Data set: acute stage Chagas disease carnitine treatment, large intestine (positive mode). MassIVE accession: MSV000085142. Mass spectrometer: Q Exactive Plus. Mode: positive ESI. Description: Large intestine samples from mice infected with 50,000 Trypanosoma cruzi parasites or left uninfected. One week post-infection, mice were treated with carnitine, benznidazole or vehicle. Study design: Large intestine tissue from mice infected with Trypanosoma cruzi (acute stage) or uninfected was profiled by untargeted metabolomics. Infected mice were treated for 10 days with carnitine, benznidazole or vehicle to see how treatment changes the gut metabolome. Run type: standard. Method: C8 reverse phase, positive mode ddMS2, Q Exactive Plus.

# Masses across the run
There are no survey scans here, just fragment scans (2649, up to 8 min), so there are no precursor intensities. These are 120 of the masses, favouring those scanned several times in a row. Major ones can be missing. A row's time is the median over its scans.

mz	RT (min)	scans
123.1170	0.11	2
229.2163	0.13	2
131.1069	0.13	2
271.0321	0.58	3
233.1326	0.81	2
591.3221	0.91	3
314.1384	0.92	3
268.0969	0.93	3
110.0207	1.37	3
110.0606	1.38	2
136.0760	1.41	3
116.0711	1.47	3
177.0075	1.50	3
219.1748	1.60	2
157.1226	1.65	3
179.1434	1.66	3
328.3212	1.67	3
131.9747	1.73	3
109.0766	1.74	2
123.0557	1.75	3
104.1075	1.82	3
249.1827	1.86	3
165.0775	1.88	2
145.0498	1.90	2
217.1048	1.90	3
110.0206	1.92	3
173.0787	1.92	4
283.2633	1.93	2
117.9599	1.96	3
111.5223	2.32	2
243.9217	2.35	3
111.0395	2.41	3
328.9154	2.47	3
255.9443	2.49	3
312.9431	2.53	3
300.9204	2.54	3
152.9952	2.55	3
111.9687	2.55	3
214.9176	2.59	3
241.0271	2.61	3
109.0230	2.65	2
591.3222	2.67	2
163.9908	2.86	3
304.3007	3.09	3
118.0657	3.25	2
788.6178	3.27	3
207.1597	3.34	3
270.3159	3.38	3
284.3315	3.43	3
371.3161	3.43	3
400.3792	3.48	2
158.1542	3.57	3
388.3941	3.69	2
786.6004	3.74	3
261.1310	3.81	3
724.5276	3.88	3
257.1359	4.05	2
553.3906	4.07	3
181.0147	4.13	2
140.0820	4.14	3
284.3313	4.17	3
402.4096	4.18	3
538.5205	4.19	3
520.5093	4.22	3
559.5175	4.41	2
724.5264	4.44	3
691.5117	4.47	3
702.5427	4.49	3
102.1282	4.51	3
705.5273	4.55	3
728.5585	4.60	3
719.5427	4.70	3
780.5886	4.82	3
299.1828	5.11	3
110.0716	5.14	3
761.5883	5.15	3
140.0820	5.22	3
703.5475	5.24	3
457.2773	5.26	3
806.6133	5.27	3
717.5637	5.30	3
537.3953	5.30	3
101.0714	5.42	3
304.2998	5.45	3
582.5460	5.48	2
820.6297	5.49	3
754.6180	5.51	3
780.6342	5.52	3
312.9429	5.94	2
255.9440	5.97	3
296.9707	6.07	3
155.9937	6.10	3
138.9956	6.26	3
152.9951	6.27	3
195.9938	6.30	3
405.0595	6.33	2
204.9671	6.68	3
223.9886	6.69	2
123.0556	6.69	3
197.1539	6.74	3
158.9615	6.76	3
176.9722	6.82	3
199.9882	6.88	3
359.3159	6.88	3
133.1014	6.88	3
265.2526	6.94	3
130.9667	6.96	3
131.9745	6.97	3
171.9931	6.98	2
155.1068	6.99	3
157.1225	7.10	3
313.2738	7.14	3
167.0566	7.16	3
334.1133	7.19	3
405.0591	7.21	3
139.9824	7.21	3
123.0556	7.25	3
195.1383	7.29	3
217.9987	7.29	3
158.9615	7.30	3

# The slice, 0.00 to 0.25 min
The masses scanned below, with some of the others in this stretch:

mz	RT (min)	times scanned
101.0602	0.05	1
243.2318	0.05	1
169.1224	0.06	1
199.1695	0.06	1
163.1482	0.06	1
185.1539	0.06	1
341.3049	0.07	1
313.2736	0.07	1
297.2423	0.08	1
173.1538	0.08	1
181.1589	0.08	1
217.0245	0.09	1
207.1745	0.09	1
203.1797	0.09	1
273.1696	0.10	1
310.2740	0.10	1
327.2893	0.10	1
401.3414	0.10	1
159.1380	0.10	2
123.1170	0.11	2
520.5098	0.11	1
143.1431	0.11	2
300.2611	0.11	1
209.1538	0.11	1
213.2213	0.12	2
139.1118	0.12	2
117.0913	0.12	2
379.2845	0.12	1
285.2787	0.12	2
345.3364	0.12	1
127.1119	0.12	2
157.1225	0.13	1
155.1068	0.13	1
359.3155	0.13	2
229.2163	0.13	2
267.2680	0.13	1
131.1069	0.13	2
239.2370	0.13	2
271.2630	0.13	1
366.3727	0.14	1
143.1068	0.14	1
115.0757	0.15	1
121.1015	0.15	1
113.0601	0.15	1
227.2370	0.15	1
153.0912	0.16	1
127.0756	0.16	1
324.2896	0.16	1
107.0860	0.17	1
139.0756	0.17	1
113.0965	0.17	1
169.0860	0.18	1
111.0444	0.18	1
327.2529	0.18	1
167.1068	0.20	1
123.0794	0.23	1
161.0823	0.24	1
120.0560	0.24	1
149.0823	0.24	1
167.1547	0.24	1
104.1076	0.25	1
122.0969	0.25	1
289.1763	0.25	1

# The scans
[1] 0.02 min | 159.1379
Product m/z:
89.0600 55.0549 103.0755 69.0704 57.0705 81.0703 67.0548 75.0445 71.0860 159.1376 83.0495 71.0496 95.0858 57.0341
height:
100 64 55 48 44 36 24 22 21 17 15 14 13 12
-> Ion C9H19O2+, likely [M+H]+ of C9H18O2; structure open.
Peaks: 55.0549 C4H7+; 57.0341 C3H5O+; 57.0705 C4H9+; 67.0548 C5H7+; 69.0704 C5H9+; 71.0496 C4H7O+; 71.0860 C5H11+; 75.0445 C3H7O2+; 81.0703 C6H9+; 83.0495 C5H7O+; 95.0858 C7H11+; 103.0755 C5H11O2+; 159.1376 precursor
Possible structures for C9H18O2 [M+H]+ (probability): Perlargonic acid, CCCCCCCCC(=O)O: 0.11; 7-methyloctanoic acid, CC(C)CCCCCC(=O)O: 0.09; 4-Methyl-octanoic Acid, CCCCC(C)CCC(=O)O: 0.04; not listed: 0.76

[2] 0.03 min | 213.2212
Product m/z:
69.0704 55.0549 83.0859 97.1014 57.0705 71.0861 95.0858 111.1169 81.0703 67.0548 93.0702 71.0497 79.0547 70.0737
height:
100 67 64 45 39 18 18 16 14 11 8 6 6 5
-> Ion C14H29O+, likely [M+H]+ of C14H28O; structure open.
Peaks: 55.0549 C4H7+; 57.0705 C4H9+; 67.0548 C5H7+; 69.0704 C5H9+; 71.0497 C4H7O+; 71.0861 C5H11+; 81.0703 C6H9+; 83.0859 C6H11+; 95.0858 C7H11+; 97.1014 C7H13+; 111.1169 C8H15+

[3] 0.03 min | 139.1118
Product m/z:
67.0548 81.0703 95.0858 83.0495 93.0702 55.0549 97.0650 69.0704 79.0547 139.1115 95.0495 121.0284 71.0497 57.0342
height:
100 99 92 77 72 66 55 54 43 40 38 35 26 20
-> The ion is C9H15O+.
Peaks: 55.0549 C4H7+; 57.0342 C3H5O+; 67.0548 C5H7+; 69.0704 C5H9+; 71.0497 C4H7O+; 79.0547 C6H7+; 81.0703 C6H9+; 83.0495 C5H7O+; 93.0702 C7H9+; 95.0495 C6H7O+; 95.0858 C7H11+; 97.0650 C6H9O+; 139.1115 precursor
Possible structures for C9H14O [M+H]+ (probability): 2,4-Nonadienal, CCCCC=CC=CC=O: 0.25; not listed: 0.75

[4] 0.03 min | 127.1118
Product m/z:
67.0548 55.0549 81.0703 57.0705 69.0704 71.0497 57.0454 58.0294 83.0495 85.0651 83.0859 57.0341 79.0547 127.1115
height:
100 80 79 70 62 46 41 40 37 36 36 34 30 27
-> Ion C8H15O+, likely [M+H]+ of C8H14O; structure open.
Peaks: 55.0549 C4H7+; 57.0341 C3H5O+; 57.0705 C4H9+; 67.0548 C5H7+; 69.0704 C5H9+; 71.0497 C4H7O+; 79.0547 C6H7+; 81.0703 C6H9+; 83.0495 C5H7O+; 83.0859 C6H11+; 85.0651 C5H9O+; 127.1115 precursor
Possible structures for C8H14O [M+H]+ (probability): 6-octenal, CC=CCCCCC=O: 0.13; Oct-1-en-3-one, C=CC(=O)CCCCC: 0.10; not listed: 0.77

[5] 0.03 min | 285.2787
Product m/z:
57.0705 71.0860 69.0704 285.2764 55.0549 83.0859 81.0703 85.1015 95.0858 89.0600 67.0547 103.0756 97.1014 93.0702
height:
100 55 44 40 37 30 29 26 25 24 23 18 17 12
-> Tentatively the lipid FA 16:0 ethyl ester (C18H36O2, [M+H]+).
Peaks: 55.0549 C4H7+; 57.0705 C4H9+; 67.0547 C5H7+; 69.0704 C5H9+; 71.0860 C5H11+; 81.0703 C6H9+; 83.0859 C6H11+; 85.1015 C6H13+; 93.0702 C7H9+; 95.0858 C7H11+; 97.1014 C7H13+; 103.0756 C5H11O2+; 285.2764 precursor

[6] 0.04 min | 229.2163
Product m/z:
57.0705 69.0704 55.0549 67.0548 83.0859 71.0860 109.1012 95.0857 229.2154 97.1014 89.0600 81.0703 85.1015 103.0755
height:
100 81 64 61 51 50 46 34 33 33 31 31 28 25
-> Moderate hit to Myristic acid, CCCCCCCCCCCCCC(=O)O; C14H28O2 as [M+H]+. The formula is firmer than the structure. Lipid shorthand: FA 14:0. Branching and double-bond position are not determined by this spectrum.
Peaks: 55.0549 C4H7+; 57.0705 C4H9+; 69.0704 C5H9+; 71.0860 C5H11+; 81.0703 C6H9+; 83.0859 C6H11+; 85.1015 C6H13+; 95.0857 C7H11+; 97.1014 C7H13+; 103.0755 C5H11O2+; 229.2154 precursor

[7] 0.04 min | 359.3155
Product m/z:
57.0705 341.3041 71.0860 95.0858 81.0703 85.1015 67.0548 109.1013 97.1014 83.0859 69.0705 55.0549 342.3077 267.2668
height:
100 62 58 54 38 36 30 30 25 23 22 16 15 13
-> Ion C21H43O4+, likely [M+H]+ of C21H42O4; structure open. Class: Glycerolipids.
Peaks: 55.0549 C4H7+; 57.0705 C4H9+; 67.0548 C5H7+; 69.0705 C5H9+; 71.0860 C5H11+; 81.0703 C6H9+; 83.0859 C6H11+; 85.1015 C6H13+; 95.0858 C7H11+; 97.1014 C7H13+; 109.1013 C8H13+; 341.3041 C21H41O3+

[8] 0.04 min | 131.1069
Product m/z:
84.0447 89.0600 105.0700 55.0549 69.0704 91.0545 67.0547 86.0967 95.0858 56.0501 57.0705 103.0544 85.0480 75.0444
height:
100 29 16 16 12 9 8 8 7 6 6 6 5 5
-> Ion C7H15O2+, likely [M+H]+ of C7H14O2; structure open. Much of the strong signal is not assigned to this ion.

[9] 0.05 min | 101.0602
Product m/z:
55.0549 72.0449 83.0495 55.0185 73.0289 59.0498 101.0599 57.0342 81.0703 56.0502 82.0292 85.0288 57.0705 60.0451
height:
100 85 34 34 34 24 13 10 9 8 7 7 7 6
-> Ion C5H9O2+, likely [M+H]+ of C5H8O2; structure open.
Peaks: 55.0185 C3H3O+; 55.0549 C4H7+; 57.0342 C3H5O+; 57.0705 C4H9+; 59.0498 C3H7O+; 73.0289 C3H5O2+; 83.0495 C5H7O+; 85.0288 C4H5O2+; 101.0599 precursor
Possible structures for C5H8O2 [M+H]+ (probability): 5-valerolactone, O=C1CCCCO1: 0.13; 2(3H)-Furanone, dihydro-3-methyl-, (R)-, CC1CCOC1=O: 0.06; Gamma-Valerolactone, CC1CCC(=O)O1: 0.04; not listed: 0.77

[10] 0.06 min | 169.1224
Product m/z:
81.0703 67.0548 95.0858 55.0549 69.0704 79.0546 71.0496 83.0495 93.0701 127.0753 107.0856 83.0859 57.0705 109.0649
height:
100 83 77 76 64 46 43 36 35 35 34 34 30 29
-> The ion is C10H17O2+.
Peaks: 55.0549 C4H7+; 57.0705 C4H9+; 67.0548 C5H7+; 69.0704 C5H9+; 71.0496 C4H7O+; 79.0546 C6H7+; 81.0703 C6H9+; 83.0495 C5H7O+; 83.0859 C6H11+; 93.0701 C7H9+; 95.0858 C7H11+; 107.0856 C8H11+; 109.0649 C7H9O+; 127.0753 C7H11O2+

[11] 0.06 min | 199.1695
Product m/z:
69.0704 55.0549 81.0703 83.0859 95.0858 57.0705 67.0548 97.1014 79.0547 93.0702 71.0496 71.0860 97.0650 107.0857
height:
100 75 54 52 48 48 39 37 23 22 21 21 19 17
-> Ion C12H23O2+, likely [M+H]+ of C12H22O2; structure open.
Peaks: 55.0549 C4H7+; 57.0705 C4H9+; 67.0548 C5H7+; 69.0704 C5H9+; 71.0496 C4H7O+; 71.0860 C5H11+; 79.0547 C6H7+; 81.0703 C6H9+; 83.0859 C6H11+; 93.0702 C7H9+; 95.0858 C7H11+; 97.0650 C6H9O+; 97.1014 C7H13+; 107.0857 C8H11+

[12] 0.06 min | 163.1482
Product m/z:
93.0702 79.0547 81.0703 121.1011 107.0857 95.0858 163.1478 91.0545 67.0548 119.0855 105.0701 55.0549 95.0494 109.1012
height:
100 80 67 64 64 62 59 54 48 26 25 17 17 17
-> Elutes with scan 11, and together they fit one molecule, C12H22O2, as [M+H]+ there and [M+H-2H2O]+ here. The ion is then C12H19+.
Peaks: 55.0549 C4H7+; 67.0548 C5H7+; 79.0547 C6H7+; 81.0703 C6H9+; 91.0545 C7H7+; 93.0702 C7H9+; 95.0858 C7H11+; 105.0701 C8H9+; 107.0857 C8H11+; 109.1012 C8H13+; 119.0855 C9H11+; 121.1011 C9H13+; 163.1478 precursor

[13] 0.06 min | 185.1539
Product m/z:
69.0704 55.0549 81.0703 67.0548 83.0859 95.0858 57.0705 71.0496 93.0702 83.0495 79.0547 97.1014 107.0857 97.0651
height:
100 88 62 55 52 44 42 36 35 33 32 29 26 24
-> The ion is C11H21O2+.
Peaks: 55.0549 C4H7+; 57.0705 C4H9+; 67.0548 C5H7+; 69.0704 C5H9+; 71.0496 C4H7O+; 79.0547 C6H7+; 81.0703 C6H9+; 83.0495 C5H7O+; 83.0859 C6H11+; 93.0702 C7H9+; 95.0858 C7H11+; 97.0651 C6H9O+; 97.1014 C7H13+; 107.0857 C8H11+

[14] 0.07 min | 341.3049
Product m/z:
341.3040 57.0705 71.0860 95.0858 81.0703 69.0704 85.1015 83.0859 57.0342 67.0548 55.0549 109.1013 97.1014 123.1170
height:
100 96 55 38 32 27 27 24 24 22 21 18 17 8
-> Comes out with scan 7, and the two masses fit one molecule, C21H42O4, as [M+H]+ there and [M+H-H2O]+ here. So this ion is probably C21H41O3+.
Peaks: 55.0549 C4H7+; 57.0342 C3H5O+; 57.0705 C4H9+; 67.0548 C5H7+; 69.0704 C5H9+; 71.0860 C5H11+; 81.0703 C6H9+; 83.0859 C6H11+; 85.1015 C6H13+; 95.0858 C7H11+; 97.1014 C7H13+; 109.1013 C8H13+; 123.1170 C9H15+; 341.3040 precursor

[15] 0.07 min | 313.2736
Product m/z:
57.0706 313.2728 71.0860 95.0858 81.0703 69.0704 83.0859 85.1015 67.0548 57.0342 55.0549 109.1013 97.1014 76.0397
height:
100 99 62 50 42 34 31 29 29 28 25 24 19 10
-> The ion is C19H37O3+. Class: Glycerolipids.
Peaks: 55.0549 C4H7+; 57.0342 C3H5O+; 57.0706 C4H9+; 67.0548 C5H7+; 69.0704 C5H9+; 71.0860 C5H11+; 81.0703 C6H9+; 83.0859 C6H11+; 85.1015 C6H13+; 95.0858 C7H11+; 97.1014 C7H13+; 109.1013 C8H13+; 313.2728 precursor

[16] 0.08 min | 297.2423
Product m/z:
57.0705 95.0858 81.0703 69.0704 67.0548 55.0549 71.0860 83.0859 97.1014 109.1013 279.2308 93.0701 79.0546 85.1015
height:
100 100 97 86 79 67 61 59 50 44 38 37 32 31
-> The ion is C18H33O3+.
Peaks: 55.0549 C4H7+; 57.0705 C4H9+; 67.0548 C5H7+; 69.0704 C5H9+; 71.0860 C5H11+; 79.0546 C6H7+; 81.0703 C6H9+; 83.0859 C6H11+; 85.1015 C6H13+; 93.0701 C7H9+; 95.0858 C7H11+; 97.1014 C7H13+; 109.1013 C8H13+

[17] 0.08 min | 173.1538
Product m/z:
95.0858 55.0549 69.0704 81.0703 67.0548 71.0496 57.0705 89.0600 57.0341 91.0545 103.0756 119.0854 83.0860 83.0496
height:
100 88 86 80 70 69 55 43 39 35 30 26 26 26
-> The ion is C10H21O2+.
Peaks: 55.0549 C4H7+; 57.0341 C3H5O+; 57.0705 C4H9+; 67.0548 C5H7+; 69.0704 C5H9+; 71.0496 C4H7O+; 81.0703 C6H9+; 83.0496 C5H7O+; 83.0860 C6H11+; 95.0858 C7H11+; 103.0756 C5H11O2+

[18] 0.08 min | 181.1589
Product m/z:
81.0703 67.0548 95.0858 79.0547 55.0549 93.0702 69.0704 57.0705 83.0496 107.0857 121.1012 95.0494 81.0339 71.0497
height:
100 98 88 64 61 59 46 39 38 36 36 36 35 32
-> Appears at about the same time as scan 11, and together they fit one molecule, C12H22O2, as [M+H]+ there and [M+H-H2O]+ here. That would make the ion C12H21O+.
Peaks: 55.0549 C4H7+; 57.0705 C4H9+; 67.0548 C5H7+; 69.0704 C5H9+; 71.0497 C4H7O+; 79.0547 C6H7+; 81.0339 C5H5O+; 81.0703 C6H9+; 83.0496 C5H7O+; 93.0702 C7H9+; 95.0494 C6H7O+; 95.0858 C7H11+; 107.0857 C8H11+; 121.1012 C9H13+

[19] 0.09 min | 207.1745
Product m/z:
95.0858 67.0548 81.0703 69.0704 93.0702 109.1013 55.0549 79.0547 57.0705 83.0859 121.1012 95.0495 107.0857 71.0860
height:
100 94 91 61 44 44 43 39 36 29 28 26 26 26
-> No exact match. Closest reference: FA 18:2 ([M+H-H2O]+ 263.2369), shifted by -56.0626 (-C4H8). That gives C14H23O+. The scaffold is a hypothesis.
Peaks: 55.0549 C4H7+; 57.0705 C4H9+; 67.0548 C5H7+; 69.0704 C5H9+; 71.0860 C5H11+; 79.0547 C6H7+; 81.0703 C6H9+; 83.0859 C6H11+; 93.0702 C7H9+; 95.0495 C6H7O+; 95.0858 C7H11+; 107.0857 C8H11+; 109.1013 C8H13+; 121.1012 C9H13+

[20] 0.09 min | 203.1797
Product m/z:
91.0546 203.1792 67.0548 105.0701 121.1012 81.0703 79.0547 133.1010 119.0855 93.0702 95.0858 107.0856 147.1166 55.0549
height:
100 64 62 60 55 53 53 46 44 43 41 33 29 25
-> The ion is C15H23+.
Peaks: 55.0549 C4H7+; 67.0548 C5H7+; 79.0547 C6H7+; 81.0703 C6H9+; 91.0546 C7H7+; 93.0702 C7H9+; 95.0858 C7H11+; 105.0701 C8H9+; 107.0856 C8H11+; 119.0855 C9H11+; 121.1012 C9H13+; 133.1010 C10H13+; 147.1166 C11H15+; 203.1792 precursor

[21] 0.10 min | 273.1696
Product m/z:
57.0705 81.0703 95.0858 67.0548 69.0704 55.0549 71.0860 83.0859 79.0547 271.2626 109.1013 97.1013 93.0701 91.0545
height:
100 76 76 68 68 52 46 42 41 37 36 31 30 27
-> Tentative composition C14H25O5+.
Peaks: 55.0549 C4H7+; 57.0705 C4H9+; 67.0548 C5H7+; 69.0704 C5H9+; 71.0860 C5H11+; 79.0547 C6H7+; 81.0703 C6H9+; 83.0859 C6H11+; 91.0545 C7H7+; 93.0701 C7H9+; 95.0858 C7H11+; 97.1013 C7H13+; 109.1013 C8H13+

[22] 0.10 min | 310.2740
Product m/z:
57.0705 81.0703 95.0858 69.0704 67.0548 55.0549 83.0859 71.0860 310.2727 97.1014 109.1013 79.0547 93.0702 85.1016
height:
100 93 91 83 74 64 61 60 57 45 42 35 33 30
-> The ion is C19H36NO2+.
Peaks: 55.0549 C4H7+; 57.0705 C4H9+; 67.0548 C5H7+; 69.0704 C5H9+; 71.0860 C5H11+; 79.0547 C6H7+; 81.0703 C6H9+; 83.0859 C6H11+; 85.1016 C6H13+; 93.0702 C7H9+; 95.0858 C7H11+; 97.1014 C7H13+; 109.1013 C8H13+; 310.2727 precursor

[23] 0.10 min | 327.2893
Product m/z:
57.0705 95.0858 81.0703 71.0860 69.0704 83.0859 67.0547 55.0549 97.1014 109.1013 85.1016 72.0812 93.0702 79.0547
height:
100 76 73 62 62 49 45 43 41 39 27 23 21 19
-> The ion is C20H39O3+. Class: Glycerolipids.
Peaks: 55.0549 C4H7+; 57.0705 C4H9+; 67.0547 C5H7+; 69.0704 C5H9+; 71.0860 C5H11+; 79.0547 C6H7+; 81.0703 C6H9+; 83.0859 C6H11+; 85.1016 C6H13+; 93.0702 C7H9+; 95.0858 C7H11+; 97.1014 C7H13+; 109.1013 C8H13+

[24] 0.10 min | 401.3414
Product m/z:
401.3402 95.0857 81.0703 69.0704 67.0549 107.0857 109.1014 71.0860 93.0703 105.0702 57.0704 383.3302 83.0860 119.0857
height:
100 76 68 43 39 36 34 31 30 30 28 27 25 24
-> The ion is C27H45O2+. Class: Steroids and steroid derivatives.
Peaks: 57.0704 C4H9+; 67.0549 C5H7+; 69.0704 C5H9+; 71.0860 C5H11+; 81.0703 C6H9+; 83.0860 C6H11+; 93.0703 C7H9+; 95.0857 C7H11+; 105.0702 C8H9+; 107.0857 C8H11+; 109.1014 C8H13+; 119.0857 C9H11+; 383.3302 C27H43O+; 401.3402 precursor

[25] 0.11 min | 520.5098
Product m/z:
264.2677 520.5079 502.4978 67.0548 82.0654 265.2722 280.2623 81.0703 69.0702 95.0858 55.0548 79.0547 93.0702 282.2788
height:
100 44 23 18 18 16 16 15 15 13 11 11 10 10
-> Fragments are those of a ceramide. Mass fits Cer 18:1;O2/16:0, C34H67NO3, as [M+H-H2O]+. Double-bond positions are not determined.
Peaks: 55.0548 C4H7+; 67.0548 C5H7+; 69.0702 C5H9+; 79.0547 C6H7+; 81.0703 C6H9+; 82.0654 C5H8N+; 93.0702 C7H9+; 95.0858 C7H11+; 282.2788 C18H36NO+; 502.4978 C34H64NO+; 520.5079 precursor

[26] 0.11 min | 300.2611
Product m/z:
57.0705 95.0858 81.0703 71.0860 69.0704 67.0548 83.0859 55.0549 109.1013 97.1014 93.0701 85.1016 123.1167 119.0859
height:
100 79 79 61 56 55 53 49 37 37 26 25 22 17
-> Low-mass fragments fit 97.1014 C7H13+, 95.0858 C7H11+, 93.0701 C7H9+, 85.1016 C6H13+, 83.0859 C6H11+, 81.0703 C6H9+, 71.0860 C5H11+, 69.0704 C5H9+, 67.0548 C5H7+, 57.0705 C4H9+, 55.0549 C4H7+.

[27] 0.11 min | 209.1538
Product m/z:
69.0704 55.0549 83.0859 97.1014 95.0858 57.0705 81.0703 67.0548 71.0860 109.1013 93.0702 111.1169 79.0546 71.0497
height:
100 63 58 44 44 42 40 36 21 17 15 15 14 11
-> Tentative composition C13H21O2+.
Peaks: 55.0549 C4H7+; 57.0705 C4H9+; 67.0548 C5H7+; 69.0704 C5H9+; 71.0497 C4H7O+; 71.0860 C5H11+; 79.0546 C6H7+; 81.0703 C6H9+; 83.0859 C6H11+; 93.0702 C7H9+; 95.0858 C7H11+; 97.1014 C7H13+; 109.1013 C8H13+; 111.1169 C8H15+

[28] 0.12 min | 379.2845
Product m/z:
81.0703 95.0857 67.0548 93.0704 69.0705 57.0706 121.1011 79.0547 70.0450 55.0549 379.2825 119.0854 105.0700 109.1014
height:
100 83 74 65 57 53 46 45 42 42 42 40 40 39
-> The ion is C23H39O4+.
Peaks: 55.0549 C4H7+; 57.0706 C4H9+; 67.0548 C5H7+; 69.0705 C5H9+; 79.0547 C6H7+; 81.0703 C6H9+; 93.0704 C7H9+; 95.0857 C7H11+; 105.0700 C8H9+; 109.1014 C8H13+; 119.0854 C9H11+; 121.1011 C9H13+; 379.2825 precursor

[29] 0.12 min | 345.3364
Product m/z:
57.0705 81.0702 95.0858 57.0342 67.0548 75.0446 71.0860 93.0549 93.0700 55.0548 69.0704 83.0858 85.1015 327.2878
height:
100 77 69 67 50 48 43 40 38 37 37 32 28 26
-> Level 3: C21H44O3 | [M+H]+ | MG O-18:0 or isomer. Branching and the place of the chain on the backbone are not determined.
Peaks: 55.0548 C4H7+; 57.0342 C3H5O+; 57.0705 C4H9+; 67.0548 C5H7+; 69.0704 C5H9+; 71.0860 C5H11+; 75.0446 C3H7O2+; 81.0702 C6H9+; 83.0858 C6H11+; 85.1015 C6H13+; 93.0549 C3H9O3+; 95.0858 C7H11+

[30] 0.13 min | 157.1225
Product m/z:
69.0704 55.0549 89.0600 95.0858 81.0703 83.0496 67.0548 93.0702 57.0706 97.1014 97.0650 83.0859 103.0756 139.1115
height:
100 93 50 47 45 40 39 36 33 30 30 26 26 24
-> Ion C9H17O2+, likely [M+H]+ of C9H16O2; structure open. Class: Lactones.
Peaks: 55.0549 C4H7+; 57.0706 C4H9+; 67.0548 C5H7+; 69.0704 C5H9+; 81.0703 C6H9+; 83.0496 C5H7O+; 83.0859 C6H11+; 93.0702 C7H9+; 95.0858 C7H11+; 97.0650 C6H9O+; 97.1014 C7H13+; 103.0756 C5H11O2+; 139.1115 C9H15O+
Possible structures for C9H16O2 [M+H]+ (probability): Hept-trans-2-en-1-yl acetate, CCCCC=CCOC(C)=O: 0.07; hex-2-en-1-yl propanoate, CCCC=CCOC(=O)CC: 0.06; Delta-nonalactone, CCCCC1CCCC(=O)O1: 0.04; Allyl hexanoate, C=CCOC(=O)CCCCC: 0.03; not listed: 0.80

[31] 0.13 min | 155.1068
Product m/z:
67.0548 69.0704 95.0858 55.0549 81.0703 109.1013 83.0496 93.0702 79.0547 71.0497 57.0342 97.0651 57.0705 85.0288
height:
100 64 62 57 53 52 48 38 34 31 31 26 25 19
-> Ion C9H15O2+, likely [M+H]+ of C9H14O2; structure open.
Peaks: 55.0549 C4H7+; 57.0342 C3H5O+; 57.0705 C4H9+; 67.0548 C5H7+; 69.0704 C5H9+; 71.0497 C4H7O+; 79.0547 C6H7+; 81.0703 C6H9+; 83.0496 C5H7O+; 85.0288 C4H5O2+; 93.0702 C7H9+; 95.0858 C7H11+; 97.0651 C6H9O+; 109.1013 C8H13+

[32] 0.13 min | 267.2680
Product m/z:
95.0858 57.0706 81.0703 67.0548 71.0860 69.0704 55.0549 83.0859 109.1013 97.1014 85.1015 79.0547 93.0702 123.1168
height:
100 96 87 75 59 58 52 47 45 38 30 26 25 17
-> Comes out with scan 5, and the two masses fit one molecule, C18H36O2, as [M+H]+ there and [M+H-H2O]+ here. That would make the ion C18H35O+.
Peaks: 55.0549 C4H7+; 57.0706 C4H9+; 67.0548 C5H7+; 69.0704 C5H9+; 71.0860 C5H11+; 79.0547 C6H7+; 81.0703 C6H9+; 83.0859 C6H11+; 85.1015 C6H13+; 93.0702 C7H9+; 95.0858 C7H11+; 97.1014 C7H13+; 109.1013 C8H13+; 123.1168 C9H15+

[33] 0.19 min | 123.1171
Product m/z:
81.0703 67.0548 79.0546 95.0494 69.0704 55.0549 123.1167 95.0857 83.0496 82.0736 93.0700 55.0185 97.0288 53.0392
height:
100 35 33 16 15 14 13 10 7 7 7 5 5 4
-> Appears at about the same time as scan 1, and together they fit one molecule, C9H18O2, as [M+H]+ there and [M+H-2H2O]+ here. So this ion is probably C9H15+.
Peaks: 53.0392 C4H5+; 55.0549 C4H7+; 67.0548 C5H7+; 69.0704 C5H9+; 79.0546 C6H7+; 81.0703 C6H9+; 93.0700 C7H9+; 95.0857 C7H11+; 123.1167 precursor

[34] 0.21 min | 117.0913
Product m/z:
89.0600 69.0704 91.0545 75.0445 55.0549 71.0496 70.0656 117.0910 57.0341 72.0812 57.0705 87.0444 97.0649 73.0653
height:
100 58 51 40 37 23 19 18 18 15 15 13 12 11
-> Mass differences fit C2H4 to 89.0600, C3H6 to 75.0445, C2H6O to 71.0496, C2H4O2 to 57.0705. Low-mass fragments fit 89.0600 C4H9O2+, 87.0444 C4H7O2+, 75.0445 C3H7O2+, 73.0653 C4H9O+, 72.0812 C4H10N+, 71.0496 C4H7O+, 70.0656 C4H8N+, 69.0704 C5H9+, 57.0705 C4H9+, 57.0341 C3H5O+, 55.0549 C4H7+.

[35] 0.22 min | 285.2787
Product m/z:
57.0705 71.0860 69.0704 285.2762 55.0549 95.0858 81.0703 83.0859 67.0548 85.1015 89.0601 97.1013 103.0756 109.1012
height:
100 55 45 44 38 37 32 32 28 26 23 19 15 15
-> Tentatively stearic acid, CCCCCCCCCCCCCCCCCC(=O)O or a related isomer (C18H36O2, [M+H]+). Class: Fatty Acyls.
Peaks: 55.0549 C4H7+; 57.0705 C4H9+; 67.0548 C5H7+; 69.0704 C5H9+; 71.0860 C5H11+; 81.0703 C6H9+; 83.0859 C6H11+; 85.1015 C6H13+; 95.0858 C7H11+; 97.1013 C7H13+; 103.0756 C5H11O2+; 109.1012 C8H13+; 285.2762 precursor

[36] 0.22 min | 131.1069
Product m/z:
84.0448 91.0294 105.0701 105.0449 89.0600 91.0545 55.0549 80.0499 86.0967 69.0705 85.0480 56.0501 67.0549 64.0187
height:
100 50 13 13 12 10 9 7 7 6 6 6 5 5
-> Tentative composition C7H15O2+. Much of the strong signal is not assigned to this ion.

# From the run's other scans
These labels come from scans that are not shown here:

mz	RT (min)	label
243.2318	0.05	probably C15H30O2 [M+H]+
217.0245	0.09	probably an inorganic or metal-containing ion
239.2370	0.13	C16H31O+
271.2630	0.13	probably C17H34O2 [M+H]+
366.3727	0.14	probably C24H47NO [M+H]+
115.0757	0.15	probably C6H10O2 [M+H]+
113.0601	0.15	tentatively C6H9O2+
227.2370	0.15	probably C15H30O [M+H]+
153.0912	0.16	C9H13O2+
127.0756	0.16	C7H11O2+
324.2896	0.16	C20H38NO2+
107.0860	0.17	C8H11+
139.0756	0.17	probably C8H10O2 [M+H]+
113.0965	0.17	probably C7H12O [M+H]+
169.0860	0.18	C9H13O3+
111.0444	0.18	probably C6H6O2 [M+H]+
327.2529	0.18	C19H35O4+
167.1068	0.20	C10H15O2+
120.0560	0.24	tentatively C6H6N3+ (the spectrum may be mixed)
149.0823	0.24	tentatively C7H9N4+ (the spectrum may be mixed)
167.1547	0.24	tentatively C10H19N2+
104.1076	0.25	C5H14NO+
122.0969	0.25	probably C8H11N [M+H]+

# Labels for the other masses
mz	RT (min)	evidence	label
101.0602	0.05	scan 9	probably C5H8O2 [M+H]+
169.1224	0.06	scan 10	C10H17O2+
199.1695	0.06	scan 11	probably C12H22O2 [M+H]+
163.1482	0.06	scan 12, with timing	probably [M+H-2H2O]+ of the molecule that gives 199.1695 (C12H22O2)
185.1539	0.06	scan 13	C11H21O2+
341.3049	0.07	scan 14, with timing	probably [M+H-H2O]+ of the molecule that gives 359.3155 (C21H42O4)
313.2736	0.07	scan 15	C19H37O3+
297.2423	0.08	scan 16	C18H33O3+
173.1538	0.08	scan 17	C10H21O2+
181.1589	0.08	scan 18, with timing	probably [M+H-H2O]+ of the molecule that gives 199.1695 (C12H22O2)
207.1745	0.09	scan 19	C14H23O+
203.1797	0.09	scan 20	C15H23+
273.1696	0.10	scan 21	tentatively C14H25O5+
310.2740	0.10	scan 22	C19H36NO2+
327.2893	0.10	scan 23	C20H39O3+
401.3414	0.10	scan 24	C27H45O2+
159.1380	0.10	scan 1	probably C9H18O2 [M+H]+
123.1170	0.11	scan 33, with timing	probably [M+H-2H2O]+ of the molecule that gives 159.1380 (C9H18O2)
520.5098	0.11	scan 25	Cer 18:1;O2/16:0, C34H67NO3 [M+H-H2O]+
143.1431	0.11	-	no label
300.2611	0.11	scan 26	no label
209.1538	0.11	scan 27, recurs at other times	tentatively C13H21O2+ (perhaps background, or a peak's tail)
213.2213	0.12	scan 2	probably C14H28O [M+H]+
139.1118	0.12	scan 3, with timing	probably [M+H-H2O]+ of the molecule that gives 157.1225 (C9H16O2)
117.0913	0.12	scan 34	no label
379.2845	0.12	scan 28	C23H39O4+
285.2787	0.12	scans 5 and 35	tentatively FA 16:0 ethyl ester, C18H36O2 [M+H]+
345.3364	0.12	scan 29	tentatively MG O-18:0 or an isomer, C21H44O3 [M+H]+
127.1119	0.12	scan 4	probably C8H14O [M+H]+
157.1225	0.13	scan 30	probably C9H16O2 [M+H]+
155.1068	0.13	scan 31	probably C9H14O2 [M+H]+
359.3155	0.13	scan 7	probably C21H42O4 [M+H]+
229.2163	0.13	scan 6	tentatively Myristic acid or an isomer, C14H28O2 [M+H]+
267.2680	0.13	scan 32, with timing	probably [M+H-H2O]+ of the molecule that gives 285.2787 (tentatively FA 16:0 ethyl ester)
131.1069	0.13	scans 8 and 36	probably C7H14O2 [M+H]+ (the spectrum may be mixed)
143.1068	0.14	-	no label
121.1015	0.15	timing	probably [M+H-2H2O]+ of the molecule that gives 157.1225 (C9H16O2)
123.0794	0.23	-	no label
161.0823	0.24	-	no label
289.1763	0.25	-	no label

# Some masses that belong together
- At 0.06 min, 3 masses probably come from one molecule, C12H22O2: 199.1695 [M+H]+, 181.1589 [M+H-H2O]+ and 163.1482 [M+H-2H2O]+.
- At 0.10 min, 2 masses probably come from one molecule, C9H18O2: 159.1380 [M+H]+ and 123.1170 [M+H-2H2O]+.
- At 0.12 min, 2 masses probably come from one molecule, tentatively FA 16:0 ethyl ester (C18H36O2): 285.2787 [M+H]+ and 267.2680 [M+H-H2O]+.
- At 0.13 min, 3 masses probably come from one molecule, C9H16O2: 157.1225 [M+H]+, 139.1118 [M+H-H2O]+ and 121.1015 [M+H-2H2O]+.
- At 0.13 min, 2 masses probably come from one molecule, C21H42O4: 359.3155 [M+H]+ and 341.3049 [M+H-H2O]+.